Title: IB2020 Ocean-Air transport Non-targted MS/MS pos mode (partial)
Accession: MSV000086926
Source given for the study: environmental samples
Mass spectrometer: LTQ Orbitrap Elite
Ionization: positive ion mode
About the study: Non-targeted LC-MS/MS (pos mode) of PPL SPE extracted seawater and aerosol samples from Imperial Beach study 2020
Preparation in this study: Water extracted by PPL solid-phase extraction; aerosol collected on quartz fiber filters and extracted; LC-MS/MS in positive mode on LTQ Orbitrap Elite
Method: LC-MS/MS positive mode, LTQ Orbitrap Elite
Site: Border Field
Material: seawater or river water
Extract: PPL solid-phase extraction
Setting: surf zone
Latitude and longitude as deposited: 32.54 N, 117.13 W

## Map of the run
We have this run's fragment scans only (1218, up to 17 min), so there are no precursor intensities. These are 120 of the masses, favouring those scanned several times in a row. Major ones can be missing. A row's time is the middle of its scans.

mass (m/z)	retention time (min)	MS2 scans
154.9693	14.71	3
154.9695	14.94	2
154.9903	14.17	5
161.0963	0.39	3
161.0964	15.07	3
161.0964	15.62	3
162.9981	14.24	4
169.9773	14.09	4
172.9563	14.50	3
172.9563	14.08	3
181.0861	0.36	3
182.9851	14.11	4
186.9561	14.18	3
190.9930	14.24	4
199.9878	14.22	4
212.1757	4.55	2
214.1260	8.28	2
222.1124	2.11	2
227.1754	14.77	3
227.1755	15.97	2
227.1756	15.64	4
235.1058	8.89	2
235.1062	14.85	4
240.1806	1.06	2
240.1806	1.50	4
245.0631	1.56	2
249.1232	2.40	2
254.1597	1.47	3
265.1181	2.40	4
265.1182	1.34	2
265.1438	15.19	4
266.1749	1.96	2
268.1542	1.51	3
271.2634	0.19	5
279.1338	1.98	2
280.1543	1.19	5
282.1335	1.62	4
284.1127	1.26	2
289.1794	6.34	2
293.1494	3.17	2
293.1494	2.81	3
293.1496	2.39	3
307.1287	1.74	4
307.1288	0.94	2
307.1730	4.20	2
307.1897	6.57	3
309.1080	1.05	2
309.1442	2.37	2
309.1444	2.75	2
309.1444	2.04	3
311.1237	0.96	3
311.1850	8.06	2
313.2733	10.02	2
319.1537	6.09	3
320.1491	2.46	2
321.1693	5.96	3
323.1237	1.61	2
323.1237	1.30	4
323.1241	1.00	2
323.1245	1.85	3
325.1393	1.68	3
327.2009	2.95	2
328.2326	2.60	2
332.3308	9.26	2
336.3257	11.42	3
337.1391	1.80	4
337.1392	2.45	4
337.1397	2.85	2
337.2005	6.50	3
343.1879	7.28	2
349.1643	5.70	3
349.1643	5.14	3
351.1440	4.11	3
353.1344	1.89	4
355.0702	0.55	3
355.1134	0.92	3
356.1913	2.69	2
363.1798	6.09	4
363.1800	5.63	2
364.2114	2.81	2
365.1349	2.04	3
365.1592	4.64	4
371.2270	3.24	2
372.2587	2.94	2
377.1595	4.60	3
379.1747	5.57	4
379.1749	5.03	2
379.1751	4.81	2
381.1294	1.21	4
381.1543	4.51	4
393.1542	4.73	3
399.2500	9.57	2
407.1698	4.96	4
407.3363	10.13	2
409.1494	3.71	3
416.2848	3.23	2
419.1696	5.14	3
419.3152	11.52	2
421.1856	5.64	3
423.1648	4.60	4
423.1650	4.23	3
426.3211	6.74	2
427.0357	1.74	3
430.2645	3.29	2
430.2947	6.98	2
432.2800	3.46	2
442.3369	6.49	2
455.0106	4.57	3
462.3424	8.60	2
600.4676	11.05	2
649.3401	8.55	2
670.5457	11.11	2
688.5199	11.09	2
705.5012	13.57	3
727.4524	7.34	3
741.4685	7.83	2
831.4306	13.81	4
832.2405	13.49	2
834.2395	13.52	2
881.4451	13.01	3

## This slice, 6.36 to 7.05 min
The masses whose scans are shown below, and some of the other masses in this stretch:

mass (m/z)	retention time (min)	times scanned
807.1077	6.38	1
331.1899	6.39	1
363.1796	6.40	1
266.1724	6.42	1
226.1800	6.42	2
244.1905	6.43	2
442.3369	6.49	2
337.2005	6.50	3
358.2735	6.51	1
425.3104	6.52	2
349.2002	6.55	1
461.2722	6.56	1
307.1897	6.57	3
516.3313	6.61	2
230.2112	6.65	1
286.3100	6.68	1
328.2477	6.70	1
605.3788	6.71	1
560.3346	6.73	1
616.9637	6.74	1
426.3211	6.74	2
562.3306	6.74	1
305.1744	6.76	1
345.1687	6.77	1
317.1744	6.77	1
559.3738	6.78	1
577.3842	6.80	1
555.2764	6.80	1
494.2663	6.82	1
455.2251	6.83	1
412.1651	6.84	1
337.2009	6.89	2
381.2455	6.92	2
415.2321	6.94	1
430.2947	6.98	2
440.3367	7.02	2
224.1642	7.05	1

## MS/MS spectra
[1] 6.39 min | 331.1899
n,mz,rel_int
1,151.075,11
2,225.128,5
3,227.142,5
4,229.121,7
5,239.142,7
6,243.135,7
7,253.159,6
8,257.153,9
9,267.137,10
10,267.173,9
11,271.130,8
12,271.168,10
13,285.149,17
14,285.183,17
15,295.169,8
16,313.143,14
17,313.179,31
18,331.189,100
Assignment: The ion is C20H27O4+. Confidence 1.00.
Peak assignments:
- 151.075 C9H11O2+
- 227.142 C16H19O+
- 229.121 C15H17O2+
- 239.142 C17H19O+ loss of C3H8O3
- 257.153 C17H21O2+ loss of C3H6O2
- 267.137 C18H19O2+
- 267.173 C19H23O+ loss of CH2O2 + H2O
- 271.168 C18H23O2+ loss of C2H4O2
- 285.183 C19H25O2+ loss of CH2O2
- 295.169 C20H23O2+ loss of 2 H2O
- 313.179 C20H25O3+ loss of H2O
- 331.189 C20H27O4+ (precursor)

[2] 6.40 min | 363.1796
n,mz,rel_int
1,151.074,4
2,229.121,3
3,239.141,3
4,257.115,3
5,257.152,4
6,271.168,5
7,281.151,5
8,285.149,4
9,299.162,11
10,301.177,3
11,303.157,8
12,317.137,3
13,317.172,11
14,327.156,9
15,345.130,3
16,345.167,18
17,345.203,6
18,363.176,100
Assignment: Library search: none. Formula: undetermined. Mass differences fit H2O to 345.167, CH2O2 to 317.172, C2H4O2 to 303.157, CH2O2 + H2O to 299.162.

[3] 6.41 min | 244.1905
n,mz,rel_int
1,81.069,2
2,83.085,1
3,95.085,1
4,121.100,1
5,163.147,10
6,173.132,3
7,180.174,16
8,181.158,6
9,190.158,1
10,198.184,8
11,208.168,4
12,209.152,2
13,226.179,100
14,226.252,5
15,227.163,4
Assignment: Likely formula C13H25NO3 ([M+H]+, ion C13H26NO3+). Confidence 0.96.
Peak assignments:
- 163.147 C12H19+
- 180.174 C12H22N+ loss of CH2O2 + H2O
- 181.158 C12H21O+ loss of CH5NO2
- 198.184 C12H24NO+ loss of CH2O2
- 208.168 C13H22NO+ loss of 2 H2O
- 226.179 C13H24NO2+ loss of H2O
- 227.163 C13H23O3+ loss of NH3
Possible structures for C13H25NO3 [M+H]+ (probability):
- 13-amino-13-oxotridecanoic acid, NC(=O)CCCCCCCCCCCC(=O)O (in silico): 0.21
- not listed: 0.79

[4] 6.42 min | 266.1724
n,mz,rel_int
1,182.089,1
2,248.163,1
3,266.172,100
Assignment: Elutes with scan 3, and the two masses fit one molecule, C13H25NO3, as [M+H]+ there and [M+Na]+ here. The ion is then C13H25NNaO3+.

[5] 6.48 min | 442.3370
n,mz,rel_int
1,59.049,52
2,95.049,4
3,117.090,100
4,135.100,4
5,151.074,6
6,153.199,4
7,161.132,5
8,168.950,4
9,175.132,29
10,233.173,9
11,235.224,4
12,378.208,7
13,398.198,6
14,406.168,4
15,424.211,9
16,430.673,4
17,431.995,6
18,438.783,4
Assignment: [M+NH4]+ of C21H44O8, probably PPG (7), CC(O)COC(C)COC(C)COC(C)COC(C)COC(C)COC(C)CO. Confidence 0.82. Class: Organooxygen compounds.
Peak assignments:
- 59.049 C3H7O+
- 95.049 C6H7O+
- 117.090 C6H13O2+
- 135.100 C6H15O3+
- 151.074 C9H11O2+
- 161.132 C12H17+
- 175.132 C9H19O3+
- 233.173 C12H25O4+
Possible structures for C21H44O8 [M+NH4]+ (probability):
- PPG (7), CC(O)COC(C)COC(C)COC(C)COC(C)COC(C)COC(C)CO: 0.82
- not listed: 0.18

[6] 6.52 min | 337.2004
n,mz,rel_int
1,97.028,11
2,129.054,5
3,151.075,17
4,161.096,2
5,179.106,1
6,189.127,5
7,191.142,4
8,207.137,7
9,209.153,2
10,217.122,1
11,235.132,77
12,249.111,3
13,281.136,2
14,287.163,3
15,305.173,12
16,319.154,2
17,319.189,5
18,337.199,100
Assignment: The ion is C19H29O5+. Confidence 1.00.
Peak assignments:
- 97.028 C5H5O2+
- 129.054 C6H9O3+
- 151.075 C9H11O2+
- 189.127 C13H17O+
- 191.142 C13H19O+
- 207.137 C13H19O2+
- 235.132 C14H19O3+
- 249.111 C14H17O4+ loss of C5H12O
- 305.173 C18H25O4+ loss of CH4O
- 319.189 C19H27O4+ loss of H2O
- 337.199 C19H29O5+ (precursor)

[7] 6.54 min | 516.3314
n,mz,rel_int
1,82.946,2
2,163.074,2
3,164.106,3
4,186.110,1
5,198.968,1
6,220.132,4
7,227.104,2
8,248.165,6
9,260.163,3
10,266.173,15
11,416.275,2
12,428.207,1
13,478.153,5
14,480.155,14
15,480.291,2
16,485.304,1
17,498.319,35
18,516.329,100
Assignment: Likely formula C30H45NO6 ([M+H]+, ion C30H46NO6+). This scan alone may not settle the call. Confidence 0.84.
Peak assignments:
- 163.074 C10H11O2+
- 164.106 C10H14NO+
- 220.132 C13H18NO2+
- 260.163 C16H22NO2+
- 266.173 C15H24NO3+
- 498.319 C30H44NO5+ loss of H2O
- 516.329 C30H46NO6+ (precursor)

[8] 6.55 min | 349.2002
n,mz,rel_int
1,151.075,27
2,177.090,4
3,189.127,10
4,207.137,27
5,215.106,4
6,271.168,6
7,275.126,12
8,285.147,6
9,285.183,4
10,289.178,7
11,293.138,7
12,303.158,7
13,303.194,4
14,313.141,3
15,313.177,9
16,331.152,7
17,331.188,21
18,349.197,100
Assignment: The ion is C20H29O5+. Confidence 1.00.
Peak assignments:
- 151.075 C9H11O2+
- 177.090 C11H13O2+
- 189.127 C13H17O+
- 207.137 C13H19O2+
- 215.106 C14H15O2+
- 271.168 C18H23O2+ loss of C2H6O3
- 275.126 C16H19O4+ loss of C4H10O
- 285.147 C18H21O3+
- 285.183 C19H25O2+ loss of CH2O2 + H2O
- 289.178 C18H25O3+ loss of C2H4O2
- 293.138 C16H21O5+ loss of C4H8
- 303.158 C18H23O4+ loss of C2H6O
- 303.194 C19H27O3+ loss of CH2O2
- 313.177 C20H25O3+ loss of 2 H2O
- 331.188 C20H27O4+ loss of H2O
- 349.197 C20H29O5+ (precursor)

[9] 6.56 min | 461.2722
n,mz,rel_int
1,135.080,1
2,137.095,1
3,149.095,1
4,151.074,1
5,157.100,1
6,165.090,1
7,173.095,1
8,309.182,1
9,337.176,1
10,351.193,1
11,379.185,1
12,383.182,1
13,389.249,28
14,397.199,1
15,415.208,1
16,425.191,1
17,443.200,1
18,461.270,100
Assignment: Likely formula C21H42O9 ([M+Na]+, ion C21H42NaO9+). This scan alone may not settle the call. Confidence 0.92.
Peak assignments:
- 135.080 C9H11O+
- 389.249 C18H38NaO7+ loss of C3H4O2
- 461.270 C21H42NaO9+ (precursor)
Possible structures for C21H42O9 [M+Na]+ (probability):
- CCCCCCOCCOCCOCCOCCOCCOCCOCCC(=O)O: 0.42
- CC(O)COC(C)COC(C)COC(C)COC(C)COC(C)COCCC(=O)O: 0.06
- not listed: 0.52

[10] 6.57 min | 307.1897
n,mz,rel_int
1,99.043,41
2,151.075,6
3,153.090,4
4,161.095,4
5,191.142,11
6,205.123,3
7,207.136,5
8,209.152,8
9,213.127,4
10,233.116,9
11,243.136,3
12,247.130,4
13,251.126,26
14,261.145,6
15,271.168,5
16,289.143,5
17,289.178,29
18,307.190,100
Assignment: The ion is C18H27O4+. Confidence 0.99.
Peak assignments:
- 99.043 C5H7O2+
- 151.075 C9H11O2+
- 153.090 C9H13O2+
- 161.095 C11H13O+
- 191.142 C13H19O+
- 207.136 C13H19O2+
- 209.152 C13H21O2+ loss of C5H6O2
- 213.127 C15H17O+
- 233.116 C14H17O3+ loss of C4H10O
- 243.136 C16H19O2+
- 251.126 C14H19O4+ loss of C4H8
- 271.168 C18H23O2+ loss of 2 H2O
- 289.178 C18H25O3+ loss of H2O
- 307.190 C18H27O4+ (precursor)

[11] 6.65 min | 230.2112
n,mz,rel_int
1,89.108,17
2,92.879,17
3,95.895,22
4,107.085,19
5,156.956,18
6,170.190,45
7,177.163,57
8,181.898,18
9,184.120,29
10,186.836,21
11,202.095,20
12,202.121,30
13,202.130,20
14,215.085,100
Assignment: The ion is C13H28NO2+. This scan alone may not settle the call.

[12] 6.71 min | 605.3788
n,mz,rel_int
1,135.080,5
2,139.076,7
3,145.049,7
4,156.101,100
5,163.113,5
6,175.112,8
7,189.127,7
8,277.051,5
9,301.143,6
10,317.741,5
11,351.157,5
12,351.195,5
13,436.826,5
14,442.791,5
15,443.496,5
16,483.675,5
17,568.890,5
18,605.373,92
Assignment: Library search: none. Formula: undetermined. Small ions: 156.101 C8H14NO2+, 145.049 C6H9O4+, 135.080 C9H11O+.

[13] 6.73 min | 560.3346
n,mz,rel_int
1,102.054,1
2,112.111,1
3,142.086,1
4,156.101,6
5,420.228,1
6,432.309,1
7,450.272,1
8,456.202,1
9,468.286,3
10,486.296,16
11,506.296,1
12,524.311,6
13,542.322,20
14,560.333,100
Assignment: C28H51NO8P+ fits the precursor's mass; [M+H]+ of C28H50NO8P. Structure not assigned.
Peak assignments:
- 156.101 C8H14NO2+
- 468.286 C25H43NO5P+ loss of C3H8O3
- 486.296 C25H45NO6P+ loss of C3H6O2
- 524.311 C28H47NO6P+ loss of 2 H2O
- 542.322 C28H49NO7P+ loss of H2O
- 560.333 C28H51NO8P+ (precursor)

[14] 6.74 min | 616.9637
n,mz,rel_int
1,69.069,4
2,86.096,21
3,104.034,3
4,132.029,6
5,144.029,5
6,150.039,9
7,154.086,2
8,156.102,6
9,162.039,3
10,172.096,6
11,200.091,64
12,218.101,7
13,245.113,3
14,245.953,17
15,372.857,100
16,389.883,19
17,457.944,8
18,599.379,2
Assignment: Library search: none. Formula: undetermined. Small ions: 172.096 C8H14NO3+, 156.102 C8H14NO2+, 144.029 C5H6NO4+, 86.096 C5H12N+. Possible markers: 86.096 (leucine or isoleucine immonium).

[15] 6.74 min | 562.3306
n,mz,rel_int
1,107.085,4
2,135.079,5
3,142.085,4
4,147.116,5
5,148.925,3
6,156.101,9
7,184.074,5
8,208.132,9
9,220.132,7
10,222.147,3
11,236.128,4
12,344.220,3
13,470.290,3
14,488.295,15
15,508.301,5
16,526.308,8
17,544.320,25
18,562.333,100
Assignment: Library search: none. Formula: undetermined. Mass differences fit 2 H2O to 526.308. Small ions: 156.101 C8H14NO2+, 147.116 C11H15+, 142.085 C7H12NO2+, 135.079 C9H11O+, 107.085 C8H11+.

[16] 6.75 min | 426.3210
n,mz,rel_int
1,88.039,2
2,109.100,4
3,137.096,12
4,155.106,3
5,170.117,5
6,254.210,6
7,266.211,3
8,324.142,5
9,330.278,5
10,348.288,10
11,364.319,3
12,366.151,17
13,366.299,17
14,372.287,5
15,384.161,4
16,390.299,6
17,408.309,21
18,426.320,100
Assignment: The ion is C24H44NO5+. Confidence 1.00.
Peak assignments:
- 88.039 C3H6NO2+
- 109.100 C8H13+
- 137.096 C9H13O+
- 155.106 C9H15O2+
- 170.117 C9H16NO2+
- 254.210 C15H28NO2+
- 266.211 C16H28NO2+
- 330.278 C22H36NO+
- 348.288 C22H38NO2+ loss of C2H6O3
- 364.319 C23H42NO2+ loss of CH2O3
- 366.299 C22H40NO3+ loss of C2H4O2
- 372.287 C24H38NO2+ loss of 3 H2O
- 390.299 C24H40NO3+ loss of 2 H2O
- 408.309 C24H42NO4+ loss of H2O
- 426.320 C24H44NO5+ (precursor)

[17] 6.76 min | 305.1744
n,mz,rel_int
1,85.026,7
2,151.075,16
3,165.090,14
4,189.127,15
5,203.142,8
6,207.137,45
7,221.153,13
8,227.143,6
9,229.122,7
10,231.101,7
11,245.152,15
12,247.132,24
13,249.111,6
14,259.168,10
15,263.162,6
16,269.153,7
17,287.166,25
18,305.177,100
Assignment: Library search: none. Formula: undetermined. Mass differences fit 2 H2O to 269.153, C2H2O to 263.162, CH2O2 to 259.168, C2H4O2 to 245.152. Small ions: 165.090 C10H13O2+, 151.075 C9H11O2+.

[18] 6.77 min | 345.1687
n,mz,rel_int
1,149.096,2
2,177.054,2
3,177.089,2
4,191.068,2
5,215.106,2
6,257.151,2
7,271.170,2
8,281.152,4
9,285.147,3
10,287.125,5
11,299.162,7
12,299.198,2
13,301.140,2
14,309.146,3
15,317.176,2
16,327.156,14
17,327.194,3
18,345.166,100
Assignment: The ion is C20H25O5+.

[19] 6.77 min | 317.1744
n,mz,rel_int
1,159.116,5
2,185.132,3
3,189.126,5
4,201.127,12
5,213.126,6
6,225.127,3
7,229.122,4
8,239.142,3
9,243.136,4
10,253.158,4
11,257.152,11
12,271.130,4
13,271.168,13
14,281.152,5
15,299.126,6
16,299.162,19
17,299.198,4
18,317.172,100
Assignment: Likely formula C19H24O4 ([M+H]+, ion C19H25O4+). Confidence 0.82.
Peak assignments:
- 159.116 C12H15+
- 185.132 C14H17+
- 189.126 C13H17O+
- 201.127 C14H17O+
- 213.126 C15H17O+
- 225.127 C16H17O+ loss of C3H8O3
- 229.122 C15H17O2+ loss of C4H8O2
- 239.142 C17H19O+ loss of C2H6O3
- 243.136 C16H19O2+ loss of C3H6O2
- 253.158 C18H21O+ loss of CH2O2 + H2O
- 257.152 C17H21O2+ loss of C2H4O2
- 271.168 C18H23O2+ loss of CH2O2
- 281.152 C19H21O2+ loss of 2 H2O
- 299.162 C19H23O3+ loss of H2O
- 317.172 C19H25O4+ (precursor)

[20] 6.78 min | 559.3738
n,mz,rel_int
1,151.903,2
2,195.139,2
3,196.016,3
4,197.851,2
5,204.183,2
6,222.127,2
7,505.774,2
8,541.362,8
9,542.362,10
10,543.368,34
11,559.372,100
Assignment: Tentative composition C32H51N2O6+. This scan alone may not settle the call.

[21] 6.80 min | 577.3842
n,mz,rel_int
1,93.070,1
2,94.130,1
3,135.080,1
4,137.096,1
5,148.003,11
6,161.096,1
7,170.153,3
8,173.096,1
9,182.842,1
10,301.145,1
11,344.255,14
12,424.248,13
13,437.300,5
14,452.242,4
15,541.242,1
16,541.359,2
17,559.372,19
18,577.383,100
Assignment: Tentative composition C32H53N2O7+. This scan alone may not settle the call. Confidence 0.81.
Peak assignments:
- 93.070 C7H9+
- 135.080 C9H11O+
- 137.096 C9H13O+
- 161.096 C11H13O+
- 170.153 C10H20NO+
- 173.096 C12H13O+
- 437.300 C24H41N2O5+
- 559.372 C32H51N2O6+ loss of H2O
- 577.383 C32H53N2O7+ (precursor)

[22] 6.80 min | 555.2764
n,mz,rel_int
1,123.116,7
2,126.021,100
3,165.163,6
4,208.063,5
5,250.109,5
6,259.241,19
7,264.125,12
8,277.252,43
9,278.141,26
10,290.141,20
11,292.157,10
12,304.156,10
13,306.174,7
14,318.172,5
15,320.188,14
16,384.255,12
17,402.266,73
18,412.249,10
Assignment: Likely formula C24H46N2O8S2 ([M+H]+, ion C24H47N2O8S2+). Confidence 0.75.
Peak assignments:
- 123.116 C9H15+
- 126.021 C2H8NO3S+
- 165.163 C12H21+
- 208.063 C7H14NO4S+
- 250.109 C10H20NO4S+
- 259.241 C19H31+
- 264.125 C11H22NO4S+
- 277.252 C19H33O+
- 278.141 C12H24NO4S+
- 290.141 C13H24NO4S+
- 292.157 C13H26NO4S+
- 304.156 C14H26NO4S+
- 318.172 C15H28NO4S+
- 320.188 C15H30NO4S+
- 384.255 C21H38NO3S+
- 402.266 C21H40NO4S+
- 412.249 C22H38NO4S+

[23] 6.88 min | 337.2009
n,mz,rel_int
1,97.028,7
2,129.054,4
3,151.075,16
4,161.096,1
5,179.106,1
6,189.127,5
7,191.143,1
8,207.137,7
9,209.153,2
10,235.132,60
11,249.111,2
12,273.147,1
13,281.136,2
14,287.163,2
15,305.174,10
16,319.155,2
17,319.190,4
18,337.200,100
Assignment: The ion is C19H29O5+. Confidence 1.00.
Peak assignments:
- 97.028 C5H5O2+
- 129.054 C6H9O3+
- 151.075 C9H11O2+
- 189.127 C13H17O+
- 207.137 C13H19O2+
- 235.132 C14H19O3+
- 249.111 C14H17O4+ loss of C5H12O
- 305.174 C18H25O4+ loss of CH4O
- 319.190 C19H27O4+ loss of H2O
- 337.200 C19H29O5+ (precursor)

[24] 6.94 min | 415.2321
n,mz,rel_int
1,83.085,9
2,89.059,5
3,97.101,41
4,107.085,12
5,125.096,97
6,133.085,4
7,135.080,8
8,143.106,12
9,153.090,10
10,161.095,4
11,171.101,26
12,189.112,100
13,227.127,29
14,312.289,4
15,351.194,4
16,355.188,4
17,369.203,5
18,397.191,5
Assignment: The ion is C21H35O8+. Confidence 0.94.
Peak assignments:
- 83.085 C6H11+
- 89.059 C4H9O2+
- 97.101 C7H13+
- 107.085 C8H11+
- 125.096 C8H13O+
- 135.080 C9H11O+
- 143.106 C8H15O2+
- 153.090 C9H13O2+
- 171.101 C9H15O3+
- 189.112 C9H17O4+
- 227.127 C12H19O4+

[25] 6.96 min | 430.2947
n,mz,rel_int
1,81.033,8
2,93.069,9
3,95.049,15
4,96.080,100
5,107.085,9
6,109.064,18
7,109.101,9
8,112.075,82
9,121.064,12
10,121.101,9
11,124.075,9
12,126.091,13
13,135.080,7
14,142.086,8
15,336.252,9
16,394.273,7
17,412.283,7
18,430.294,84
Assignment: The ion is C26H40NO4+. Confidence 1.00.
Peak assignments:
- 81.033 C5H5O+
- 93.069 C7H9+
- 95.049 C6H7O+
- 96.080 C6H10N+
- 107.085 C8H11+
- 109.064 C7H9O+
- 109.101 C8H13+
- 112.075 C6H10NO+
- 121.064 C8H9O+
- 121.101 C9H13+
- 124.075 C7H10NO+
- 126.091 C7H12NO+
- 135.080 C9H11O+
- 142.086 C7H12NO2+
- 336.252 C20H34NO3+ loss of C6H6O
- 394.273 C26H36NO2+ loss of 2 H2O
- 412.283 C26H38NO3+ loss of H2O
- 430.294 C26H40NO4+ (precursor)

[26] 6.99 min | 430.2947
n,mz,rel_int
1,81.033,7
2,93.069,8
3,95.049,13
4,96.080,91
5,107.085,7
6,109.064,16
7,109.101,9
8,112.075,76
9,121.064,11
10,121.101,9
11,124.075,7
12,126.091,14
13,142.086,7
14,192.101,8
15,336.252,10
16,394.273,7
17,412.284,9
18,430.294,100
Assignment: The ion is C26H40NO4+. Confidence 1.00.
Peak assignments:
- 81.033 C5H5O+
- 93.069 C7H9+
- 95.049 C6H7O+
- 96.080 C6H10N+
- 107.085 C8H11+
- 109.064 C7H9O+
- 109.101 C8H13+
- 112.075 C6H10NO+
- 121.064 C8H9O+
- 121.101 C9H13+
- 124.075 C7H10NO+
- 126.091 C7H12NO+
- 142.086 C7H12NO2+
- 192.101 C11H14NO2+
- 336.252 C20H34NO3+ loss of C6H6O
- 394.273 C26H36NO2+ loss of 2 H2O
- 412.284 C26H38NO3+ loss of H2O
- 430.294 C26H40NO4+ (precursor)

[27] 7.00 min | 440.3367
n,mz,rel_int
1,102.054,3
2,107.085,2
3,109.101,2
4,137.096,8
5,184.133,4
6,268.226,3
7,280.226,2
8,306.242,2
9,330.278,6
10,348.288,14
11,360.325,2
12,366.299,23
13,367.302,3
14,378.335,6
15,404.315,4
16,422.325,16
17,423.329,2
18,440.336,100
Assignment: The ion is C25H46NO5+. Confidence 0.97.
Peak assignments:
- 102.054 C4H8NO2+
- 107.085 C8H11+
- 109.101 C8H13+
- 137.096 C9H13O+
- 184.133 C10H18NO2+
- 268.226 C16H30NO2+
- 280.226 C17H30NO2+
- 306.242 C19H32NO2+
- 330.278 C22H36NO+
- 348.288 C22H38NO2+ loss of C3H8O3
- 360.325 C24H42NO+ loss of CH4O4
- 366.299 C22H40NO3+ loss of C3H6O2
- 378.335 C24H44NO2+ loss of CH2O3
- 404.315 C25H42NO3+ loss of 2 H2O
- 422.325 C25H44NO4+ loss of H2O
- 440.336 C25H46NO5+ (precursor)

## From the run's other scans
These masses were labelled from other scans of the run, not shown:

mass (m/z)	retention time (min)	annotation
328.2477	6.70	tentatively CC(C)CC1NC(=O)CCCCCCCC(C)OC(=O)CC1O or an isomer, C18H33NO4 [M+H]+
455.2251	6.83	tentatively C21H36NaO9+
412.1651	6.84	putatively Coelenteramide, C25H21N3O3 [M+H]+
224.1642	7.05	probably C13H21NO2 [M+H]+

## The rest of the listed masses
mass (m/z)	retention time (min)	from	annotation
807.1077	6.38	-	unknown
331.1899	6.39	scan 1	C20H27O4+
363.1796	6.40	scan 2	unknown
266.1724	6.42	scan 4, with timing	probably [M+Na]+ of the molecule that gives 244.1905 (C13H25NO3)
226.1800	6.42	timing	probably [M+H-H2O]+ of the molecule that gives 244.1905 (C13H25NO3)
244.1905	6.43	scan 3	probably C13H25NO3 [M+H]+
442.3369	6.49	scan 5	likely PPG (7), C21H44O8 [M+NH4]+, usually a lab contaminant
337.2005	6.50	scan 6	C19H29O5+
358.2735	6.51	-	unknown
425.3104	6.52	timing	probably [M+H]+ of the molecule that gives 442.3369 (likely PPG (7)), usually a lab contaminant
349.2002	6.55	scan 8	C20H29O5+
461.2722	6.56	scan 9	probably C21H42O9 [M+Na]+
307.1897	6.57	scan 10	C18H27O4+
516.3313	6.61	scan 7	probably C30H45NO6 [M+H]+
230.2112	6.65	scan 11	probably C13H28NO2+
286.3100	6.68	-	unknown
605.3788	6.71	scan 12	unknown
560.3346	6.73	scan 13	probably C28H50NO8P [M+H]+
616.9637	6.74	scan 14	unknown
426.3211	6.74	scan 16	C24H44NO5+
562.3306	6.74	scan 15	unknown
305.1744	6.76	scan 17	unknown
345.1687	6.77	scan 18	probably C20H25O5+
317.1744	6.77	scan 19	probably C19H24O4 [M+H]+
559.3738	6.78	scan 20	tentatively C32H51N2O6+
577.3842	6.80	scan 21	tentatively C32H53N2O7+
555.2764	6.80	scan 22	probably C24H46N2O8S2 [M+H]+
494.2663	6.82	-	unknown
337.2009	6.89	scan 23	C19H29O5+
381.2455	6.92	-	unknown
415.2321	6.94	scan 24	C21H35O8+
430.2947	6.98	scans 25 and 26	C26H40NO4+
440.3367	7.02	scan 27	C25H46NO5+

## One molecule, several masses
- At 6.43 min, 3 masses probably come from one molecule, C13H25NO3: 244.1905 [M+H]+, 266.1724 [M+Na]+ and 226.1800 [M+H-H2O]+.
- At 6.49 min, 2 masses probably come from one molecule, likely PPG (7) (C21H44O8), usually a lab contaminant: 442.3369 [M+NH4]+ and 425.3104 [M+H]+.